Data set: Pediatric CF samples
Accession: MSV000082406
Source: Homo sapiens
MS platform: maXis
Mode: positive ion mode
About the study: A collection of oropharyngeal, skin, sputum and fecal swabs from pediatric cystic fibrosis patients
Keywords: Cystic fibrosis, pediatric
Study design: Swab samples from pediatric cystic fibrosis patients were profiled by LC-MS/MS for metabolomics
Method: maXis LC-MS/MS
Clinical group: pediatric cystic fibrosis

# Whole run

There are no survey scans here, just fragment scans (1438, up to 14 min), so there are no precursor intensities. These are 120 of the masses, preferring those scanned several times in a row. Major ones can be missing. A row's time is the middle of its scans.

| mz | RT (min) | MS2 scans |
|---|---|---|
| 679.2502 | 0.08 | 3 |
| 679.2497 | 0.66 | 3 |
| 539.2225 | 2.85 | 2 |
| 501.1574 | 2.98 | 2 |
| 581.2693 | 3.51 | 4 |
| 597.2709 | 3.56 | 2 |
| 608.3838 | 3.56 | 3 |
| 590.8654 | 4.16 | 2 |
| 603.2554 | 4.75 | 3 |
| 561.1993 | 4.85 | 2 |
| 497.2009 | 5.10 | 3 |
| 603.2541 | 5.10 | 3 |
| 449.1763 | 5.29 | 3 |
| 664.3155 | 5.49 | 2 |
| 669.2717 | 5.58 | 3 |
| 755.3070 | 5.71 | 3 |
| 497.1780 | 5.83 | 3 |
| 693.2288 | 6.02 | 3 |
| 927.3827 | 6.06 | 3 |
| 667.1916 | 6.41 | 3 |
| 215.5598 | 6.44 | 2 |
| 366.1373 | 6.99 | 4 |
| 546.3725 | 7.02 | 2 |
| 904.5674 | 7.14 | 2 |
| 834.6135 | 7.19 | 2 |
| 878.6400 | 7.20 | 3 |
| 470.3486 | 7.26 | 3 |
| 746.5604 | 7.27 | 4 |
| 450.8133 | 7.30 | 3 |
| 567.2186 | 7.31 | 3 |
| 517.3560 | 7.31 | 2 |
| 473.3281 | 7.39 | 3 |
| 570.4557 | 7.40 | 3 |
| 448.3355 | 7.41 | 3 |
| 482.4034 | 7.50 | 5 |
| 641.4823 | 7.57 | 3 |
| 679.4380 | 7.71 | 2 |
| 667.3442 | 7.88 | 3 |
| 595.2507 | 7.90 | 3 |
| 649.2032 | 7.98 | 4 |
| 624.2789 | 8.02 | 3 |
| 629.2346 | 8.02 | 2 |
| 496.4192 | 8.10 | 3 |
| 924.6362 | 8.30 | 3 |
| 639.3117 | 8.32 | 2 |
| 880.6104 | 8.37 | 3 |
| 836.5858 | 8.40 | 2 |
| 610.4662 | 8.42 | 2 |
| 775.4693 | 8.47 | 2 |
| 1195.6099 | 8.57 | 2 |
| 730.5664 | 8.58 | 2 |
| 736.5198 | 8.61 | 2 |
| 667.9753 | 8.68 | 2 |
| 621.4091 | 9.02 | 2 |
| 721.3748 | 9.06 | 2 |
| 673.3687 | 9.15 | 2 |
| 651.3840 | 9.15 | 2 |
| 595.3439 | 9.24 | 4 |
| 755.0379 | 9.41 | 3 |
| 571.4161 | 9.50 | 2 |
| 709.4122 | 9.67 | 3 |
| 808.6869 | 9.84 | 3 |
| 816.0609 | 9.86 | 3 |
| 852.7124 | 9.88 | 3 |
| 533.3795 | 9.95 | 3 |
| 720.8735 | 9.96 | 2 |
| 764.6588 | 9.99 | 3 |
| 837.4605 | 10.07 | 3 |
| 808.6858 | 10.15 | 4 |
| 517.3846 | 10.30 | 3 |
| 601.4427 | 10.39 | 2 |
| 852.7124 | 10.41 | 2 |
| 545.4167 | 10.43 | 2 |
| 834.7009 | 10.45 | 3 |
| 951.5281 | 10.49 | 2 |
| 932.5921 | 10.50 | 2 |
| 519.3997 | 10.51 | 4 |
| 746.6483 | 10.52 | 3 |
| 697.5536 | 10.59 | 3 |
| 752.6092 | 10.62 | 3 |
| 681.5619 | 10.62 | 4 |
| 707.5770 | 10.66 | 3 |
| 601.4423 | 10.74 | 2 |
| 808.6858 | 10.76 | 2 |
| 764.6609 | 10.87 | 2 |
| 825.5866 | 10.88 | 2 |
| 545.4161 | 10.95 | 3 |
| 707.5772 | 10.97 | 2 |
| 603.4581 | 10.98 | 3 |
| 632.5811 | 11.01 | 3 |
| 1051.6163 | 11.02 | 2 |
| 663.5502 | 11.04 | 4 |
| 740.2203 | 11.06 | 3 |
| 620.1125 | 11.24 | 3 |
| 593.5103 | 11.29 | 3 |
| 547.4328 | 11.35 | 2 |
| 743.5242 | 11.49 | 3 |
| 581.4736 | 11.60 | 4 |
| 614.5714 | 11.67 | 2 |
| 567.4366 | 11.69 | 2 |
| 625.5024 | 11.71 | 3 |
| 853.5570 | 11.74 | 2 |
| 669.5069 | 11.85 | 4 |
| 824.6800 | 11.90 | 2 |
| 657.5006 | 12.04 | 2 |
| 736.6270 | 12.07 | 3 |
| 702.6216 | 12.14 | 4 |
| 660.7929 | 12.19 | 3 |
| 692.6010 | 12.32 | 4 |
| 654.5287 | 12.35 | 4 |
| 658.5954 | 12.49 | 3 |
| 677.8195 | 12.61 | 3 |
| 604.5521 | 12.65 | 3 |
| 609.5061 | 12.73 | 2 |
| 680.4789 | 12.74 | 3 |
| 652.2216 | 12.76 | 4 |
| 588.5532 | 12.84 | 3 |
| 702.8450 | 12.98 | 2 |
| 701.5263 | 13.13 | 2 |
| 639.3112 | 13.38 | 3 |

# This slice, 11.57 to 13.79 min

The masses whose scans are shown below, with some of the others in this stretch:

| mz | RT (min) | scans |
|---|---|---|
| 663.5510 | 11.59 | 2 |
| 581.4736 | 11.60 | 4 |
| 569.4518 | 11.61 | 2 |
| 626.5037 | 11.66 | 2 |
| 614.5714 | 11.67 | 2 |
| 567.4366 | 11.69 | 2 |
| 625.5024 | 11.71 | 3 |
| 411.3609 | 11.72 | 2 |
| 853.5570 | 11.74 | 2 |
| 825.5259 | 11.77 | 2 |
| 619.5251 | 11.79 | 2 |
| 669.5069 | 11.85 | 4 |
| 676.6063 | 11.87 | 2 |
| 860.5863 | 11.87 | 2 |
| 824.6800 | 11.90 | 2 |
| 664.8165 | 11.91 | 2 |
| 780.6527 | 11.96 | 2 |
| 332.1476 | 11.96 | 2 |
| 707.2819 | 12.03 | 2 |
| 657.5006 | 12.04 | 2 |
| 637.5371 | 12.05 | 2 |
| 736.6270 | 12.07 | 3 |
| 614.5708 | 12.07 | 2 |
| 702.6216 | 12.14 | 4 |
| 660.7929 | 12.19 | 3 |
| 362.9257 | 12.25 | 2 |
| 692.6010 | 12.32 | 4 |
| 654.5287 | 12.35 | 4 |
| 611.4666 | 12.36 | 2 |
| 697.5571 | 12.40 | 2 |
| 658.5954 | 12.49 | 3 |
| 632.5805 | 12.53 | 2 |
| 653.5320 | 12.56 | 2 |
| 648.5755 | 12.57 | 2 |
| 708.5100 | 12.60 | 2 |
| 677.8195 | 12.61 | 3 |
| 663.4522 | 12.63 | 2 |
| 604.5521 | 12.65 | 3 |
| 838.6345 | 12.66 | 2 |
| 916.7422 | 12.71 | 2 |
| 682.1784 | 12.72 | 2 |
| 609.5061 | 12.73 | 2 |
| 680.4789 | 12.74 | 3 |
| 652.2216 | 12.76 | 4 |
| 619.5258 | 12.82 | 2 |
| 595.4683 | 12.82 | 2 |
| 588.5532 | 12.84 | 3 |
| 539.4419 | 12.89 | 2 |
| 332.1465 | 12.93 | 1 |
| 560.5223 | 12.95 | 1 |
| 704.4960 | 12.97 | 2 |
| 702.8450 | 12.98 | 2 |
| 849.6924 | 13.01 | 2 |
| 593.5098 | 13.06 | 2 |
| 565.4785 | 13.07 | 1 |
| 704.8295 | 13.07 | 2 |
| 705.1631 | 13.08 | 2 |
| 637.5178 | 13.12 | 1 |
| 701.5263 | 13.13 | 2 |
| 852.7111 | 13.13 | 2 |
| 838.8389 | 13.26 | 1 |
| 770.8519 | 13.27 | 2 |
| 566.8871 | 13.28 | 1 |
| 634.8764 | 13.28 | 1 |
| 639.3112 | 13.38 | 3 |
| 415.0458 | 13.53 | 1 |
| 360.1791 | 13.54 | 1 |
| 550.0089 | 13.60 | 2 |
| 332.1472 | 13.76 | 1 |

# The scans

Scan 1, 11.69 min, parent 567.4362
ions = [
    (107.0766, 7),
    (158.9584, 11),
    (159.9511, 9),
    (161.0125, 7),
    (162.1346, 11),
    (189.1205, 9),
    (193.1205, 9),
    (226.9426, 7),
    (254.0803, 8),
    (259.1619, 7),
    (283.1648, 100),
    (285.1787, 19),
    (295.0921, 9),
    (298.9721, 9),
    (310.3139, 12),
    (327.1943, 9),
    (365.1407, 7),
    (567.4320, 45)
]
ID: Ion formula probably C37H59O4+. This scan alone may not settle the call. Much of the strong signal is not assigned to this ion.

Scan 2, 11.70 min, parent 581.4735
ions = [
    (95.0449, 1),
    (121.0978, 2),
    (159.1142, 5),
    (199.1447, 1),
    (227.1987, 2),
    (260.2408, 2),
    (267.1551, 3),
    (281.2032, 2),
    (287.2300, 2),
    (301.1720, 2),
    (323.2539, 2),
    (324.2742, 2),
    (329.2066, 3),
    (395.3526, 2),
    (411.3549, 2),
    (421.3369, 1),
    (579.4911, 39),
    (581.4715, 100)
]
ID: Ion formula probably C33H66NaO6+. This ion alone may not settle the call.

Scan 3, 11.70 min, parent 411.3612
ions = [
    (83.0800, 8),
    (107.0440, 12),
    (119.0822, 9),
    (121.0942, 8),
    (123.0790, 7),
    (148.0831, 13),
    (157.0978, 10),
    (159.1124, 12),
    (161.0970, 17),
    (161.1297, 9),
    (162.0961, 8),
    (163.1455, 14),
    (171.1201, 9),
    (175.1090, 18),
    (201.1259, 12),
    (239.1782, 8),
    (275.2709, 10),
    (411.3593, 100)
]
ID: Ion formula probably C29H47O+.

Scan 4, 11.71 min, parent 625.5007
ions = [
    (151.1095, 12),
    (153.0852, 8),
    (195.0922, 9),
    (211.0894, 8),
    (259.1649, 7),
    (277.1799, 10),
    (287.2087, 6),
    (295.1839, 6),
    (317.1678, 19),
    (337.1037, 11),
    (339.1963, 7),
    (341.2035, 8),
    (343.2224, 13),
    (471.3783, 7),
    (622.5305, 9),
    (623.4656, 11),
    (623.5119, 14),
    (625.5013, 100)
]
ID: Ion formula probably C35H70NaO7+. This ion alone may not settle the call.

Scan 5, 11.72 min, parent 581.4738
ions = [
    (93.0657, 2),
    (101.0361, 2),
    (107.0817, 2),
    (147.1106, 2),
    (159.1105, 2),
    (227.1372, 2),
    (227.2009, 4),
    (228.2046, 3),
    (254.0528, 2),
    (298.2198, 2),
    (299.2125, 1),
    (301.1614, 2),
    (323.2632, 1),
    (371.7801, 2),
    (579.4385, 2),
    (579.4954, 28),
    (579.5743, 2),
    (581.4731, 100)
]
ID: Ion formula probably C33H66NaO6+. This ion alone may not settle the call.

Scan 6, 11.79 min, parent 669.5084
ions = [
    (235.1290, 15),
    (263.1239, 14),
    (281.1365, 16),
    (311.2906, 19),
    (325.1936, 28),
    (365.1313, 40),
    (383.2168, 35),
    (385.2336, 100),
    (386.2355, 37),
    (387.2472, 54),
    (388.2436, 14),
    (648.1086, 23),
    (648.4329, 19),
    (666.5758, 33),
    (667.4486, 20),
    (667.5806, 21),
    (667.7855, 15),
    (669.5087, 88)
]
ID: Ion formula probably C42H69O6+. This scan alone may not settle the call. Much of the strong signal is not assigned to this ion.

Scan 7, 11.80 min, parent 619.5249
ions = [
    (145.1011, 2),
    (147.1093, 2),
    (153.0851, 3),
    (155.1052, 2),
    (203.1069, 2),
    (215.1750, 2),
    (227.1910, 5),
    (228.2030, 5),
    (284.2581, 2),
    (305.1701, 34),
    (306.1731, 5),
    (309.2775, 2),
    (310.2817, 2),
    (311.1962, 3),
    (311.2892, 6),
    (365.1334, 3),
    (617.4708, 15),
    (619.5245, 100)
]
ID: Ion formula probably C39H71O5+. This scan alone may not settle the call.

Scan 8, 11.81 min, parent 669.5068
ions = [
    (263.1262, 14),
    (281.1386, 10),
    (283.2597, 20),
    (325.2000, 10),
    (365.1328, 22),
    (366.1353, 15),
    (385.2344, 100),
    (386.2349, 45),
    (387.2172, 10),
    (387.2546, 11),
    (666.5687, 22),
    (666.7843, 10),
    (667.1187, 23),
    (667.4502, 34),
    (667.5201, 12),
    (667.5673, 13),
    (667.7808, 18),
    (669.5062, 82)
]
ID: Ion formula probably C42H69O6+.

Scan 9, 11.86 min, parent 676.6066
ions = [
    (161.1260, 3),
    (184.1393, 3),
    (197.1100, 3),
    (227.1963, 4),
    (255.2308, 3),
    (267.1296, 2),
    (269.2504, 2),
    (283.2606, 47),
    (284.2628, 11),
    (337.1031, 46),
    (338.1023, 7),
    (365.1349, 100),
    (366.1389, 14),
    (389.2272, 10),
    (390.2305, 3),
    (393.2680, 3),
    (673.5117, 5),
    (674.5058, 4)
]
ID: Ion formula probably C39H82NO7+.

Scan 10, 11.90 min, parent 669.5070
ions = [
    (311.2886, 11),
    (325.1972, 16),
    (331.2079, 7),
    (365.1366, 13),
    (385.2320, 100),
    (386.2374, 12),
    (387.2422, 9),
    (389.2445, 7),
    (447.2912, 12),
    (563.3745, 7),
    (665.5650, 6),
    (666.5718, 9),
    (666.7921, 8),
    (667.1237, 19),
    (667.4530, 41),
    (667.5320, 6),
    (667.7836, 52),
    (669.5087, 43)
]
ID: Ion formula probably C42H69O6+. This scan alone may not settle the call. Much of the strong signal is not assigned to this ion.

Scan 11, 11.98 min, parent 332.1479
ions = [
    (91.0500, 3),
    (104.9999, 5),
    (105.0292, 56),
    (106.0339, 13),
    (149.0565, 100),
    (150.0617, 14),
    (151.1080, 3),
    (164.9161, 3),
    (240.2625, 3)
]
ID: Composition C18H22NO5+; not identified further. This scan alone may not settle the call. Much of the strong signal is not assigned to this ion.

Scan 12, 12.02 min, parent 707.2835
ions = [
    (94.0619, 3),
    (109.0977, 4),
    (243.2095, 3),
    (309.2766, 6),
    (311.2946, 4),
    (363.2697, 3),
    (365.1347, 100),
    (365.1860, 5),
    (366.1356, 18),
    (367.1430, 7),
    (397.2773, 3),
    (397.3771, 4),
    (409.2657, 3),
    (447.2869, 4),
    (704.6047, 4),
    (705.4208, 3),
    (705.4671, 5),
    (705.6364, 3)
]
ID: Ion formula probably C40H44NaO10+. This scan alone may not settle the call.
Fragment ions: 365.1347 C20H22NaO5+; 365.1860 C25H26NaO+

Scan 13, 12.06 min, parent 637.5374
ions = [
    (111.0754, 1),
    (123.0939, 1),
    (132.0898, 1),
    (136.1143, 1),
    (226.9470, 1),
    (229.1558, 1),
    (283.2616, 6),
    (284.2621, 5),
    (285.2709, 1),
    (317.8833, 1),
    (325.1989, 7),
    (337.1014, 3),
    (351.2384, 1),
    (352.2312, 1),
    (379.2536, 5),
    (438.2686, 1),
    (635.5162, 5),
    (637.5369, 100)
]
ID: Ion formula probably C39H73O6+. This scan alone may not settle the call.

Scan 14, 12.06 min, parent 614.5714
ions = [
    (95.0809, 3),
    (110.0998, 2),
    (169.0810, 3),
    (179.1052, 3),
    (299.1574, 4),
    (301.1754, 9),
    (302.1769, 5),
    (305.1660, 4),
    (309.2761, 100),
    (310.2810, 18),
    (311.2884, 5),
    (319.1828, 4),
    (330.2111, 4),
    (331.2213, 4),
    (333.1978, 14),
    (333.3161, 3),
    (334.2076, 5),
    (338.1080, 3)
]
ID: Ion formula probably C37H76NO5+. This scan alone may not settle the call.

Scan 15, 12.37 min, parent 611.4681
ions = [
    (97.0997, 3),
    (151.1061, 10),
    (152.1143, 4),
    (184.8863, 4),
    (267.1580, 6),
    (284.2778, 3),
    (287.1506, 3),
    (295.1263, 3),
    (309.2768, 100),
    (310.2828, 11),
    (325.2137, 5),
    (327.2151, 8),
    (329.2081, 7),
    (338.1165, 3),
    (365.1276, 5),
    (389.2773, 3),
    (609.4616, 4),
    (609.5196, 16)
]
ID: Ion formula probably C39H63O5+. This scan alone may not settle the call.
Fragment ions: 267.1580 C15H23O4+; 309.2768 C20H37O2+; 325.2137 C22H29O2+; 327.2151 C18H31O5+

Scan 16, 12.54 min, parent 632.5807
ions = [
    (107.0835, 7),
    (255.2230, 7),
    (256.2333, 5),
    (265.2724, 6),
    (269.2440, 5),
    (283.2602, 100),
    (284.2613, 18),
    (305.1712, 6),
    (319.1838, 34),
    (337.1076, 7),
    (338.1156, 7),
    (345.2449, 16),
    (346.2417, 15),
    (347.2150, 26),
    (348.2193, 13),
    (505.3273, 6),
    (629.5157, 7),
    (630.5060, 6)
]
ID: Composition C37H78NO6+; not identified further. This scan alone may not settle the call. Much of the strong signal is not assigned to this ion.

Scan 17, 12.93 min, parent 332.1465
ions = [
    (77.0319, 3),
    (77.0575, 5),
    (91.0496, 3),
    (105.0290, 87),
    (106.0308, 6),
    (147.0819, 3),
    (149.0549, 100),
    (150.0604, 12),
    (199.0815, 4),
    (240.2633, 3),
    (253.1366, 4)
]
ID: Ion formula probably C18H22NO5+. This scan alone may not settle the call. Much of the strong signal is not assigned to this ion.

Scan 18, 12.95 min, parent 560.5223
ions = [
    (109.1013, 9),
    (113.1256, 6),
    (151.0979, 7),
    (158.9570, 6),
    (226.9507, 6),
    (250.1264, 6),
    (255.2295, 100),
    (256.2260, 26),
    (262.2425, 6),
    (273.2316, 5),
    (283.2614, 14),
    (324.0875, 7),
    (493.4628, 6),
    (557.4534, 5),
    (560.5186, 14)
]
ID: Composition C33H70NO5+; not identified further. This scan alone may not settle the call.

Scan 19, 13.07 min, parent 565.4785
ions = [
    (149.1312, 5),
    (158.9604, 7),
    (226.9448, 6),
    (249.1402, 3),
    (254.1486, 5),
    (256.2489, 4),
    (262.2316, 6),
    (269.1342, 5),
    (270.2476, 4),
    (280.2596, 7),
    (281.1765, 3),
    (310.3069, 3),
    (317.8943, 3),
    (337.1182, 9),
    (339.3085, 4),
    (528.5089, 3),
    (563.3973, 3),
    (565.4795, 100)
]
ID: Composition C33H66NaO5+; not identified further. This ion alone may not settle the call.

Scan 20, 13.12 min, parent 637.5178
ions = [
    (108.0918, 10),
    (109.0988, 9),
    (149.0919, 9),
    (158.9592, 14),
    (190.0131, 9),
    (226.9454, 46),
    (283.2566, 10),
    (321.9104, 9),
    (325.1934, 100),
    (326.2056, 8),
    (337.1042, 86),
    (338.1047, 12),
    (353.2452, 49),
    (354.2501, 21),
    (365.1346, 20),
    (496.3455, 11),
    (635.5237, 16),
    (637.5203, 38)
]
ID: Ion formula probably C42H69O4+.

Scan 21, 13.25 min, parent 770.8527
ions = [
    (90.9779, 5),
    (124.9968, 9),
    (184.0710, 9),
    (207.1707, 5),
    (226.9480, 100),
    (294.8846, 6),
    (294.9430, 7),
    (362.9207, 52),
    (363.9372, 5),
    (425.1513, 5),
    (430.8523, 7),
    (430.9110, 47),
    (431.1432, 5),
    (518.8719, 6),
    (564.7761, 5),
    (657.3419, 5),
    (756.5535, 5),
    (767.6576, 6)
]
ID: Likely salt cluster ion.

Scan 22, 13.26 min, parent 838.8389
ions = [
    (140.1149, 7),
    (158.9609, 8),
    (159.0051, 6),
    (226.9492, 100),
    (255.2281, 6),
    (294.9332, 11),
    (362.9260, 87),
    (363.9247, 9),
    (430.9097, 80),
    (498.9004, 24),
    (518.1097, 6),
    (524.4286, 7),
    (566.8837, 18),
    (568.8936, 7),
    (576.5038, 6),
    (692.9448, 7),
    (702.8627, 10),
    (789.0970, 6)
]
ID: Likely salt cluster ion.

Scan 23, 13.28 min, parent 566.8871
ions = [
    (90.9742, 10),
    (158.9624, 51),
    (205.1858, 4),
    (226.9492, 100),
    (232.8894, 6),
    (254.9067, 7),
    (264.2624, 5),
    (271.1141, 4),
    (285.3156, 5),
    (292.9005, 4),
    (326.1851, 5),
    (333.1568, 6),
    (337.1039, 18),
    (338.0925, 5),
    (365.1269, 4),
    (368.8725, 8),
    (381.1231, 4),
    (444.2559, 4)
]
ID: Likely salt cluster ion.

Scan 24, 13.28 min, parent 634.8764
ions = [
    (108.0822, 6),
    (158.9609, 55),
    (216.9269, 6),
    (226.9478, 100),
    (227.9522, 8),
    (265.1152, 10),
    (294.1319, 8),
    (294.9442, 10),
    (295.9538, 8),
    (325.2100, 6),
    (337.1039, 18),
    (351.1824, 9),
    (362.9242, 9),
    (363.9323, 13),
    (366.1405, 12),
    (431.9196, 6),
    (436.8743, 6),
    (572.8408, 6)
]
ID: Likely salt cluster ion. This scan alone may not settle the call.

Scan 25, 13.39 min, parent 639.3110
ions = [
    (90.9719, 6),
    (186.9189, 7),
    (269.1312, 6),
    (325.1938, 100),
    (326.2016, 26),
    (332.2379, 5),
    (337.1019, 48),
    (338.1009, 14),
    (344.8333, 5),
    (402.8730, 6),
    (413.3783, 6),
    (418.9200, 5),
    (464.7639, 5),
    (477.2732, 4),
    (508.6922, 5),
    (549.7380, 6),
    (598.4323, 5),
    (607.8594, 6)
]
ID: Candidate ion formulas, none certain: C31H47N2O12+ 0.12.

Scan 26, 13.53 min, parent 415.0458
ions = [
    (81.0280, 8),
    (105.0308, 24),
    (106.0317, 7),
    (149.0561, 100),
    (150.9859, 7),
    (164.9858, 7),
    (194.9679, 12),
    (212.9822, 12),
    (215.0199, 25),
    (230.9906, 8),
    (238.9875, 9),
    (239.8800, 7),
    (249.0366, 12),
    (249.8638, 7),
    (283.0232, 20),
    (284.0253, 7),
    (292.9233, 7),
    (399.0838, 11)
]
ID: [M+H]+ of C15H15ClN4O6S; best candidate, uncertain: CCOC(=O)c1ccccc1S(=O)(=O)NC(=O)Nc1nc(Cl)cc(OC)n1.
Fragment ions: 149.0561 C4H9N2O4+; 194.9679 C5H4ClO6+
Possible structures for C15H15ClN4O6S [M+H]+ (probability): CCOC(=O)c1ccccc1S(=O)(=O)NC(=O)Nc1nc(Cl)cc(OC)n1 57%; other 43%

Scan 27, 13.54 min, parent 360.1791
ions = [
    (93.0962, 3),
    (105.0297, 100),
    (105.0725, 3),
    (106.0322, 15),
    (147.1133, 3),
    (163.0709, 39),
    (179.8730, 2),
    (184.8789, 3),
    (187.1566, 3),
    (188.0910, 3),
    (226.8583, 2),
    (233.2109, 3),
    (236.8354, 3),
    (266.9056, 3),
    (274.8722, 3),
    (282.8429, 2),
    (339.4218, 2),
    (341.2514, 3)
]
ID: Ion formula probably C20H26NO5+. This scan alone may not settle the call. Much of the strong signal is not assigned to this ion.

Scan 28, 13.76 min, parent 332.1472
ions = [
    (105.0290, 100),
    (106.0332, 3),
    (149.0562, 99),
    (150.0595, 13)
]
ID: Composition C18H22NO5+; not identified further. This scan alone may not settle the call. Much of the strong signal is not assigned to this ion.

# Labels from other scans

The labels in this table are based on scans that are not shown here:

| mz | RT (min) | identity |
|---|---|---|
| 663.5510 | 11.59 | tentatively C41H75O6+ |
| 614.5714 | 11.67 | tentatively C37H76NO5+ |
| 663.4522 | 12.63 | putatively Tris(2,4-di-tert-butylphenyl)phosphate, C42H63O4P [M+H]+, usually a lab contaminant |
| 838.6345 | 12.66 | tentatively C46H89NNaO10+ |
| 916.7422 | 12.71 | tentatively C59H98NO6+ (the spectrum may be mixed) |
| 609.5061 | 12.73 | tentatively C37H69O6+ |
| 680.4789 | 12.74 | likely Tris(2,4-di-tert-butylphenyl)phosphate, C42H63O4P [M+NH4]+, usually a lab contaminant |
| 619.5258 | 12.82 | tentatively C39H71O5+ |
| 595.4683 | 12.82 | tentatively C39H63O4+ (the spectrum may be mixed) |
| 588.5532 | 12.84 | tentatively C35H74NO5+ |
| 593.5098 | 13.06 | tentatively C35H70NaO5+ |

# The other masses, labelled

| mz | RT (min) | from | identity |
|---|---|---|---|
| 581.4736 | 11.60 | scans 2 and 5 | tentatively C33H66NaO6+ |
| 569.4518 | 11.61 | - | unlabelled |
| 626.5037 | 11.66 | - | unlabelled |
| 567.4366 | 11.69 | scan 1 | tentatively C37H59O4+ (the spectrum may be mixed) |
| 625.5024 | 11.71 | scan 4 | tentatively C35H70NaO7+ |
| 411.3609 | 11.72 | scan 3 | tentatively C29H47O+ |
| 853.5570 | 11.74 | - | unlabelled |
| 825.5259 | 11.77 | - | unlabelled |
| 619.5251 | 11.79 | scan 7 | tentatively C39H71O5+ |
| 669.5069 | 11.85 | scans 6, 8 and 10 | tentatively C42H69O6+ (the spectrum may be mixed) |
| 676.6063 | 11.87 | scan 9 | tentatively C39H82NO7+ |
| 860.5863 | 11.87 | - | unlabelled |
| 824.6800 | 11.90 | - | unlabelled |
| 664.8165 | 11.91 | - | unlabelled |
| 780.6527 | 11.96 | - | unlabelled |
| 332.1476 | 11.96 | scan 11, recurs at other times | probably C18H22NO5+ (the spectrum may be mixed) (perhaps background, or a peak's tail) |
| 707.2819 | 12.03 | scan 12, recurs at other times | tentatively C40H44NaO10+ (perhaps background, or a peak's tail) |
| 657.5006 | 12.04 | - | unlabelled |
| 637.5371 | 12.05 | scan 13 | tentatively C39H73O6+ |
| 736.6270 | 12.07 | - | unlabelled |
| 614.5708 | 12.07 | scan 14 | tentatively C37H76NO5+ |
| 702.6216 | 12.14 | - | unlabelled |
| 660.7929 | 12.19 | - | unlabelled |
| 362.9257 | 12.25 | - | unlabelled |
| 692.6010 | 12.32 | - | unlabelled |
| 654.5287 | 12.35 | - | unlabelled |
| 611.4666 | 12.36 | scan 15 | tentatively C39H63O5+ |
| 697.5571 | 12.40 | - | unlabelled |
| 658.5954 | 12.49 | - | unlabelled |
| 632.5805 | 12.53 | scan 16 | probably C37H78NO6+ (the spectrum may be mixed) |
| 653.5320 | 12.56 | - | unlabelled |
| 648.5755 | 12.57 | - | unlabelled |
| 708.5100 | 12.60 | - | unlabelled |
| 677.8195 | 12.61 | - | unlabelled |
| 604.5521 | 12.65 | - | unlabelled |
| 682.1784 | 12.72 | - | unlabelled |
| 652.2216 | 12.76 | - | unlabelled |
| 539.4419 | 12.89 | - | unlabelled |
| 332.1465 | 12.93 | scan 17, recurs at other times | tentatively C18H22NO5+ (the spectrum may be mixed) (perhaps background, or a peak's tail) |
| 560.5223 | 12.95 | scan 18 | probably C33H70NO5+ |
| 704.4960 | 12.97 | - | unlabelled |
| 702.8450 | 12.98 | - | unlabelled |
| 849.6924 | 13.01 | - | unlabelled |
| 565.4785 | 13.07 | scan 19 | probably C33H66NaO5+ |
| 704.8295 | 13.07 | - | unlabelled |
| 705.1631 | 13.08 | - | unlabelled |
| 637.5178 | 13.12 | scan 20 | tentatively C42H69O4+ |
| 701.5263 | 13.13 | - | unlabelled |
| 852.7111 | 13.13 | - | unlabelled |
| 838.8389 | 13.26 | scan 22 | probably a salt cluster ion |
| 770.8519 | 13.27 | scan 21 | probably a salt cluster ion |
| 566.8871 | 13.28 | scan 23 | probably a salt cluster ion |
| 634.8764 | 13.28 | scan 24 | probably a salt cluster ion |
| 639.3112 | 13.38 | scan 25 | unlabelled |
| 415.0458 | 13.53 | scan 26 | tentatively CCOC(=O)c1ccccc1S(=O)(=O)NC(=O)Nc1nc(Cl)cc(OC)n1, C15H15ClN4O6S [M+H]+ |
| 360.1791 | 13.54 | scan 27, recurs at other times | tentatively C20H26NO5+ (the spectrum may be mixed) (perhaps background, or a peak's tail) |
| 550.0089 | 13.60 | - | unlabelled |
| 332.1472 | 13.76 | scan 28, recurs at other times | probably C18H22NO5+ (the spectrum may be mixed) (perhaps background, or a peak's tail) |